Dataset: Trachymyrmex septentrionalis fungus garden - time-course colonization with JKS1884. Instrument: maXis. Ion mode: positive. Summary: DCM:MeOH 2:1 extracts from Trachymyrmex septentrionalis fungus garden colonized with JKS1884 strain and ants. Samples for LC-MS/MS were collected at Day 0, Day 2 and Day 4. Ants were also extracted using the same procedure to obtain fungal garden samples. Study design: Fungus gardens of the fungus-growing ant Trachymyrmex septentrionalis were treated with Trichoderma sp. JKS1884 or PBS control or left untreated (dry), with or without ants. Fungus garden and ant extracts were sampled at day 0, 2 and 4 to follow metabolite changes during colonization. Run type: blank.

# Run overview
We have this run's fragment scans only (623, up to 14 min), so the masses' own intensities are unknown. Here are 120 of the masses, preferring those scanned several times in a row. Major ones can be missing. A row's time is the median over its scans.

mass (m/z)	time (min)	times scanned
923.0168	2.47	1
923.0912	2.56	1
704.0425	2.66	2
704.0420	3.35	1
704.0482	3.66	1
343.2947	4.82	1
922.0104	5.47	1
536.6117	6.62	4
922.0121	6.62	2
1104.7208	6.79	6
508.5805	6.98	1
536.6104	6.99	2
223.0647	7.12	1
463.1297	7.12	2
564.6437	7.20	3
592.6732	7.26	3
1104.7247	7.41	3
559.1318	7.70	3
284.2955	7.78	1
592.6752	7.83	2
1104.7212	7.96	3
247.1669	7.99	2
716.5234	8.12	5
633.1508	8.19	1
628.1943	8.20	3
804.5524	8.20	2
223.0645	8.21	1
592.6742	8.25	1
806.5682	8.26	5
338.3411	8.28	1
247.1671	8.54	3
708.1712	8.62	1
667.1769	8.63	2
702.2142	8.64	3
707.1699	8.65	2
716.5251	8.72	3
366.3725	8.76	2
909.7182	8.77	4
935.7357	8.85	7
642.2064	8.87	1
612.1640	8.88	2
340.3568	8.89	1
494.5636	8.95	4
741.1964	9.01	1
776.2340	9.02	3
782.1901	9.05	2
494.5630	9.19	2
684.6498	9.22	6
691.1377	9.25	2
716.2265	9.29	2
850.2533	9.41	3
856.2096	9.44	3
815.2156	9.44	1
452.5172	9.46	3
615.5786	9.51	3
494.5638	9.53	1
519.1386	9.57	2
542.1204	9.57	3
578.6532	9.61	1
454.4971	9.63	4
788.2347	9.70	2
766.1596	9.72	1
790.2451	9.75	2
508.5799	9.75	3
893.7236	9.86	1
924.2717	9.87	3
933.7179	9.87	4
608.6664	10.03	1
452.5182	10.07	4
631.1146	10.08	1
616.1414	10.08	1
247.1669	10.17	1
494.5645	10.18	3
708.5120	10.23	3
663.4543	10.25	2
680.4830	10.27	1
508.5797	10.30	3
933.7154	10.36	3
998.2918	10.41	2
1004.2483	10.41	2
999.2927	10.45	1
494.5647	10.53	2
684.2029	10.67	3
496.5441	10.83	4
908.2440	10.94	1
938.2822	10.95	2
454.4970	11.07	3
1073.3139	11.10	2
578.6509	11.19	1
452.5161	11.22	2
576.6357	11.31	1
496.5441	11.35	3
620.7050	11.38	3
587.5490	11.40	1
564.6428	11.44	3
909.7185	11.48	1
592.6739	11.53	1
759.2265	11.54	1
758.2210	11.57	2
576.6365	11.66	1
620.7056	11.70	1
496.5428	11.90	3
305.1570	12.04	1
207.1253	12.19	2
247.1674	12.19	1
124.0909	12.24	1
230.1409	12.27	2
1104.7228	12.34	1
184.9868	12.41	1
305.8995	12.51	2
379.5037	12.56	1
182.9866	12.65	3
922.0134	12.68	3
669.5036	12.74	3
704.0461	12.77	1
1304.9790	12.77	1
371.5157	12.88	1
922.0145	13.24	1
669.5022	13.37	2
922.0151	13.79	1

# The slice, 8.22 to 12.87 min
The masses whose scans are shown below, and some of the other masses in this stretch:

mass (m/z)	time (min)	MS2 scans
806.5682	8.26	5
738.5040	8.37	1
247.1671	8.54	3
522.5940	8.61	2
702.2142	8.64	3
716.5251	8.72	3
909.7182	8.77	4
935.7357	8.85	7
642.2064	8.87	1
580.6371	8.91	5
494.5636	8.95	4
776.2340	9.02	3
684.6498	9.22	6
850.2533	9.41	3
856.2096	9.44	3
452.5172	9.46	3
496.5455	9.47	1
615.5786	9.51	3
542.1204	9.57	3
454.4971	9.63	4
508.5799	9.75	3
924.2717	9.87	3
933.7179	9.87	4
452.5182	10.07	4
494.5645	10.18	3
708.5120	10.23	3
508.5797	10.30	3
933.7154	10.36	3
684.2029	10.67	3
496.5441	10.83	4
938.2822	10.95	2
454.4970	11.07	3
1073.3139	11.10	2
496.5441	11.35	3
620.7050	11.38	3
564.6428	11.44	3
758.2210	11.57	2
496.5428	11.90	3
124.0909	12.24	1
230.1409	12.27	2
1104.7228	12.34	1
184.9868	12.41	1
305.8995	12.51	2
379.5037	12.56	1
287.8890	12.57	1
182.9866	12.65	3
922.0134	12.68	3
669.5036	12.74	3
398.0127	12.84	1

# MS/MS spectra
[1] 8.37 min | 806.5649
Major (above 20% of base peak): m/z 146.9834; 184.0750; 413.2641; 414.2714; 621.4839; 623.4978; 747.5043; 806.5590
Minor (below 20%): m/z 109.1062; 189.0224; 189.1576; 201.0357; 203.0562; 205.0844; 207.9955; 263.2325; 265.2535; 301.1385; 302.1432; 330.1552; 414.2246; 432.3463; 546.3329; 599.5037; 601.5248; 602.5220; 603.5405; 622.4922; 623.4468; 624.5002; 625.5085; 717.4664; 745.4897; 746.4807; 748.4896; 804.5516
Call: Likely the lipid PC 38:6 (C46H80NO8P, [M+H]+).
Annotated peaks:
- m/z 747.5043 C43H72O8P+
- m/z 623.4468 C36H64O6P+
- m/z 599.5037 C39H67O4+
- m/z 265.2535 C18H33O+
- m/z 184.0750 C5H15NO4P+

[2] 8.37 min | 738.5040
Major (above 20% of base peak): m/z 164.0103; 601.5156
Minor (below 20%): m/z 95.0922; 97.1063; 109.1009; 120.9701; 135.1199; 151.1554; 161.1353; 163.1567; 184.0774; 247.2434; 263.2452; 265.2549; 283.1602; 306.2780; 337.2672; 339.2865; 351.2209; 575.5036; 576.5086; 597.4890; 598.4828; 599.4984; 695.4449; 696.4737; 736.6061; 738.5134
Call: Ion formula probably C39H74NNaO8P+. Likely class: Glycerophospholipids.
Annotated peaks:
- m/z 738.5134 precursor
- m/z 339.2865 C19H40NaO3+
- m/z 306.2780 C18H37NNaO+
- m/z 265.2549 C18H33O+
- m/z 247.2434 C18H31+
- m/z 184.0774 C12H10NO+
- m/z 164.0103 C2H8NNaO4P+
- m/z 120.9701 C2H2O4P+
- m/z 109.1009 C8H13+

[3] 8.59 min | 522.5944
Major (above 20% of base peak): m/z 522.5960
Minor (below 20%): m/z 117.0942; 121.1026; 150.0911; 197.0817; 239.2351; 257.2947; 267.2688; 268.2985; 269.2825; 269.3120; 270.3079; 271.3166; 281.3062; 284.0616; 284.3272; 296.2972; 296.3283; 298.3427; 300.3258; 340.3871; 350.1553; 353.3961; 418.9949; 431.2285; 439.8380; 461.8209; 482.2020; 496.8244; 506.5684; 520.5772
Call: Ion formula probably C36H76N+.

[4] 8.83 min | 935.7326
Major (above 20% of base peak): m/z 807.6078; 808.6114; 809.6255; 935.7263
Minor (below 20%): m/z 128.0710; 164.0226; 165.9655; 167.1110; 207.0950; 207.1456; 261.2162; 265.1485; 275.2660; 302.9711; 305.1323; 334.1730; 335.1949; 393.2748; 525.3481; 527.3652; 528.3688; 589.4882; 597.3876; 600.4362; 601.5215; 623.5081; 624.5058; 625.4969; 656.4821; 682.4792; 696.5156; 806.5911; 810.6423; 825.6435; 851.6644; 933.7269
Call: Ion formula probably C57H100NaO8+. This spectrum alone may not be enough to confirm it.

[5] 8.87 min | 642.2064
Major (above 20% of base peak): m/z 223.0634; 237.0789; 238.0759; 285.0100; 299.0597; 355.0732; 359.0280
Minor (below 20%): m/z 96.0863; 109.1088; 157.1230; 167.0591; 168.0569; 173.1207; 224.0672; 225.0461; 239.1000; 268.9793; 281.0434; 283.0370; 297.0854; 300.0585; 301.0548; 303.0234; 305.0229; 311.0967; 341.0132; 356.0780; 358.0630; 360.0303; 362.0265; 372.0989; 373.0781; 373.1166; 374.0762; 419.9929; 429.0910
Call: Likely siloxane background ion.

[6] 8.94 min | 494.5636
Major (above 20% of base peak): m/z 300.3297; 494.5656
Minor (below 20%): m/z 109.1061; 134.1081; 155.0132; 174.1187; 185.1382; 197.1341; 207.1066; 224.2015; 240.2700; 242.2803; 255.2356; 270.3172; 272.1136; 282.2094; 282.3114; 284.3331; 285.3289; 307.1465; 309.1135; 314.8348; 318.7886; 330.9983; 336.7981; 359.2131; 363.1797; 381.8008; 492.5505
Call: Ion formula probably C34H72N+.

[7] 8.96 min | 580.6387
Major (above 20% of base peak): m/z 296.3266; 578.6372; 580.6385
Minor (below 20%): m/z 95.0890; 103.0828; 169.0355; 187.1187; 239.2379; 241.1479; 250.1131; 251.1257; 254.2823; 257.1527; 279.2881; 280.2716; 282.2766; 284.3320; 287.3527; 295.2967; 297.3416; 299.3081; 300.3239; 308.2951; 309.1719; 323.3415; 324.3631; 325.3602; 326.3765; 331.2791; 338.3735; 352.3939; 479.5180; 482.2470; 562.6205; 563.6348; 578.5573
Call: Ion formula probably C39H82NO+. This scan alone may not settle the call.

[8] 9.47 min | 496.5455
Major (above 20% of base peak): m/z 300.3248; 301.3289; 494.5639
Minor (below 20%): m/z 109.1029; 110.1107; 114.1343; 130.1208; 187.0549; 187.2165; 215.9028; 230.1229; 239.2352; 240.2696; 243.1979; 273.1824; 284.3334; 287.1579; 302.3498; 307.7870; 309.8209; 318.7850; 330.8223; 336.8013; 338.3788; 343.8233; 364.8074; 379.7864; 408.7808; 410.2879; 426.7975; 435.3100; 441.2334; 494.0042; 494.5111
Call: Ion formula probably C33H70NO+. This scan alone may not settle the call. Much of the strong signal is not assigned to this ion.

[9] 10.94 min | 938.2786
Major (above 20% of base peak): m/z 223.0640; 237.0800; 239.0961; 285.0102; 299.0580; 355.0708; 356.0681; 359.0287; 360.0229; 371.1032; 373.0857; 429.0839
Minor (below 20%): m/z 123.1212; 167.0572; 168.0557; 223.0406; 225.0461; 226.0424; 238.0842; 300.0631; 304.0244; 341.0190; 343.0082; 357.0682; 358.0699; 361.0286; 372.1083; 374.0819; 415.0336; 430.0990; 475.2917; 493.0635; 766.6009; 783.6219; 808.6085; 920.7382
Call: Likely siloxane background ion.

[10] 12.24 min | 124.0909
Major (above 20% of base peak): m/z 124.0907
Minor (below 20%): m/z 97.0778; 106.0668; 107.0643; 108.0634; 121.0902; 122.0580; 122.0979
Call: Losses from the precursor: NH3 to 107.0643.

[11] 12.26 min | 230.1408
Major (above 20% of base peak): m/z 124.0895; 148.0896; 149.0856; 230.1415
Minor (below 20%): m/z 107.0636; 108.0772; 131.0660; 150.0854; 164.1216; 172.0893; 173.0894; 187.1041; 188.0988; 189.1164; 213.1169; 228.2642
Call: Composition C12H16N5+; not identified further. This scan alone may not settle the call. Much of the strong signal is not assigned to this ion.

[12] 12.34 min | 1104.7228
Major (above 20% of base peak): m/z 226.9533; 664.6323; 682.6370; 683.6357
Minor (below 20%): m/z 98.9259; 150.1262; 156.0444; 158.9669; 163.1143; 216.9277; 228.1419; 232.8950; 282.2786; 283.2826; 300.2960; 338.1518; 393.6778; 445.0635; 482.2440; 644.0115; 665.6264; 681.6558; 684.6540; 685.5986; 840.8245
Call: [M+H]+ of C54H106NO19P; a weak lead is MIPC-D (C24), CCCCCCCCCCCCCCCCCCCCCC(O)C(O)C(=O)NC(COP(=O)(O)OC1C(O)C(O)C(O)C(O)C1OC1OC(CO)C(O)C(O)C1O)C(O)C(O)CCCCCCCCCCCCCC or something close to it.
Annotated peaks:
- m/z 685.5986 C41H81O7+
- m/z 684.6540 C42H86NO5+
- m/z 682.6370 C42H84NO5+
- m/z 482.2440 C24H36NO9+
- m/z 338.1518 C17H25NO4P+
- m/z 156.0444 C10H6NO+
Candidates for C54H106NO19P [M+H]+, with the chance of each:
- MIPC-D (C24), CCCCCCCCCCCCCCCCCCCCCC(O)C(O)C(=O)NC(COP(=O)(O)OC1C(O)C(O)C(O)C(O)C1OC1OC(CO)C(O)C(O)C1O)C(O)C(O)CCCCCCCCCCCCCC: 0.10
- none of these: 0.90

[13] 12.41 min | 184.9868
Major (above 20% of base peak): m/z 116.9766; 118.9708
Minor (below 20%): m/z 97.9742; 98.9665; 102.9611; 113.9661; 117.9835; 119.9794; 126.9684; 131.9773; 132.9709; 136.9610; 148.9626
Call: Likely inorganic or metal-containing ion.

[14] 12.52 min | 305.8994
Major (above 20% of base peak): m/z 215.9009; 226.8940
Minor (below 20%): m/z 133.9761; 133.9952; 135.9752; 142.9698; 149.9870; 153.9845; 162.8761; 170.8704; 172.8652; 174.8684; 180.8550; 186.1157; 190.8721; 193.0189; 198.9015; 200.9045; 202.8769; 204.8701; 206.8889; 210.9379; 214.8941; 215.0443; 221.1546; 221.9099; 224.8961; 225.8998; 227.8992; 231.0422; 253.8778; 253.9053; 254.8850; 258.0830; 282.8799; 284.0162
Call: Likely inorganic or metal-containing ion. This scan alone may not settle the call.

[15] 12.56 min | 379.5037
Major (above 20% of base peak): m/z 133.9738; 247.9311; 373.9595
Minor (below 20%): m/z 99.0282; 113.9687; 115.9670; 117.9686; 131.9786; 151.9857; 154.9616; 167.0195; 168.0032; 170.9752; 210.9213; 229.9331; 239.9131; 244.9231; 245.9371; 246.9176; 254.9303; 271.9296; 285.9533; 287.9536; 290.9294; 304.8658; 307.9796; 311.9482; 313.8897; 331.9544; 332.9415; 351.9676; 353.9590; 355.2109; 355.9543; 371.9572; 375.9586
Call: Likely inorganic or metal-containing ion. This scan alone may not settle the call.

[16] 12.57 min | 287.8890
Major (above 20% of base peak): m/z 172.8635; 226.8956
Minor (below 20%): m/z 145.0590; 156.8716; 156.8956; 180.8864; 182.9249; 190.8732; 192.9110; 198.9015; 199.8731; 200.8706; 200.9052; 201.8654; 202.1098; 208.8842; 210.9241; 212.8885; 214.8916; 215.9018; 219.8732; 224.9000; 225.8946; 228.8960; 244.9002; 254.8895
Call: Likely inorganic or metal-containing ion.

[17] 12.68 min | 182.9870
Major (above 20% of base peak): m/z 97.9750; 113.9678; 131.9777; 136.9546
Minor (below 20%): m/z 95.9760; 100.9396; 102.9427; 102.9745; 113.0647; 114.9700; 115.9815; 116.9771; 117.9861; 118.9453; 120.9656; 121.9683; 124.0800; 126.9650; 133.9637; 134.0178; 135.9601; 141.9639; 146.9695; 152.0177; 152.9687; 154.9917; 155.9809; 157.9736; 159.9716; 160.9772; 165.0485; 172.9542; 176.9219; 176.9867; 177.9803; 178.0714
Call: Likely inorganic or metal-containing ion.

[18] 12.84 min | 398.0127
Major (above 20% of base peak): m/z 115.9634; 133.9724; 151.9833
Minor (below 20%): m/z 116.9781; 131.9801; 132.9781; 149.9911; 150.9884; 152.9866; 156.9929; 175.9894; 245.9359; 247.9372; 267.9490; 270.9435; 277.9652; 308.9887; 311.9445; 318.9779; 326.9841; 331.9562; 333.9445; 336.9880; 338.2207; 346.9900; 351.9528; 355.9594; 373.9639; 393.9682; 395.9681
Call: Likely inorganic or metal-containing ion.

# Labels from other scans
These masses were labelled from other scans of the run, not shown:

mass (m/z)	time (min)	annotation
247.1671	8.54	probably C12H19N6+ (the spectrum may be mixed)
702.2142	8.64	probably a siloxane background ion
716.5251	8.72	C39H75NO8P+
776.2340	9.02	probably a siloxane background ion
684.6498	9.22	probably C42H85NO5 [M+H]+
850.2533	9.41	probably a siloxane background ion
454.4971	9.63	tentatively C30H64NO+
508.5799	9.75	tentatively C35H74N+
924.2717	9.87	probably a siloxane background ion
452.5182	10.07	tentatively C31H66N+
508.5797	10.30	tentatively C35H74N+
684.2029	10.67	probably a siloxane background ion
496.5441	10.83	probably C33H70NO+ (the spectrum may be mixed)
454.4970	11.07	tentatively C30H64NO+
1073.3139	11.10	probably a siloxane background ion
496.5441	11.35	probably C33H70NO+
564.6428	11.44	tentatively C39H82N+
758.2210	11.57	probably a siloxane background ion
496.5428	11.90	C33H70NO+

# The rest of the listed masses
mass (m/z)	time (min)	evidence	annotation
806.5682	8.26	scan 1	likely PC 38:6, C46H80NO8P [M+H]+
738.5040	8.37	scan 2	tentatively C39H74NNaO8P+
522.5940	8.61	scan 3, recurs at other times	tentatively C36H76N+ (perhaps background, or a peak's tail)
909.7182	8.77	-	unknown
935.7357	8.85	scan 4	tentatively C57H100NaO8+
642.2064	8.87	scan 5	probably a siloxane background ion
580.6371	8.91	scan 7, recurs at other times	tentatively C39H82NO+ (perhaps background, or a peak's tail)
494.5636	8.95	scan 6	tentatively C34H72N+
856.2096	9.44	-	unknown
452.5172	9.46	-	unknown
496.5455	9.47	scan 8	tentatively C33H70NO+ (the spectrum may be mixed)
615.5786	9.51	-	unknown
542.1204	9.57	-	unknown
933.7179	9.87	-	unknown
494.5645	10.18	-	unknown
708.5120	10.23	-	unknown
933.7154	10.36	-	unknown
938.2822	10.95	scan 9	probably a siloxane background ion
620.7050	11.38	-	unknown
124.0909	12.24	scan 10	unknown
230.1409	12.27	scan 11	probably C12H16N5+ (the spectrum may be mixed)
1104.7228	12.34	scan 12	tentatively MIPC-D (C24) or an isomer, C54H106NO19P [M+H]+
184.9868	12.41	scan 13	probably an inorganic or metal-containing ion
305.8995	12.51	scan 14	probably an inorganic or metal-containing ion
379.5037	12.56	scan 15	probably an inorganic or metal-containing ion
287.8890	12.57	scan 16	probably an inorganic or metal-containing ion
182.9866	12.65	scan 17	probably an inorganic or metal-containing ion
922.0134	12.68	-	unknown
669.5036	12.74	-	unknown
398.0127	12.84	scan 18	probably an inorganic or metal-containing ion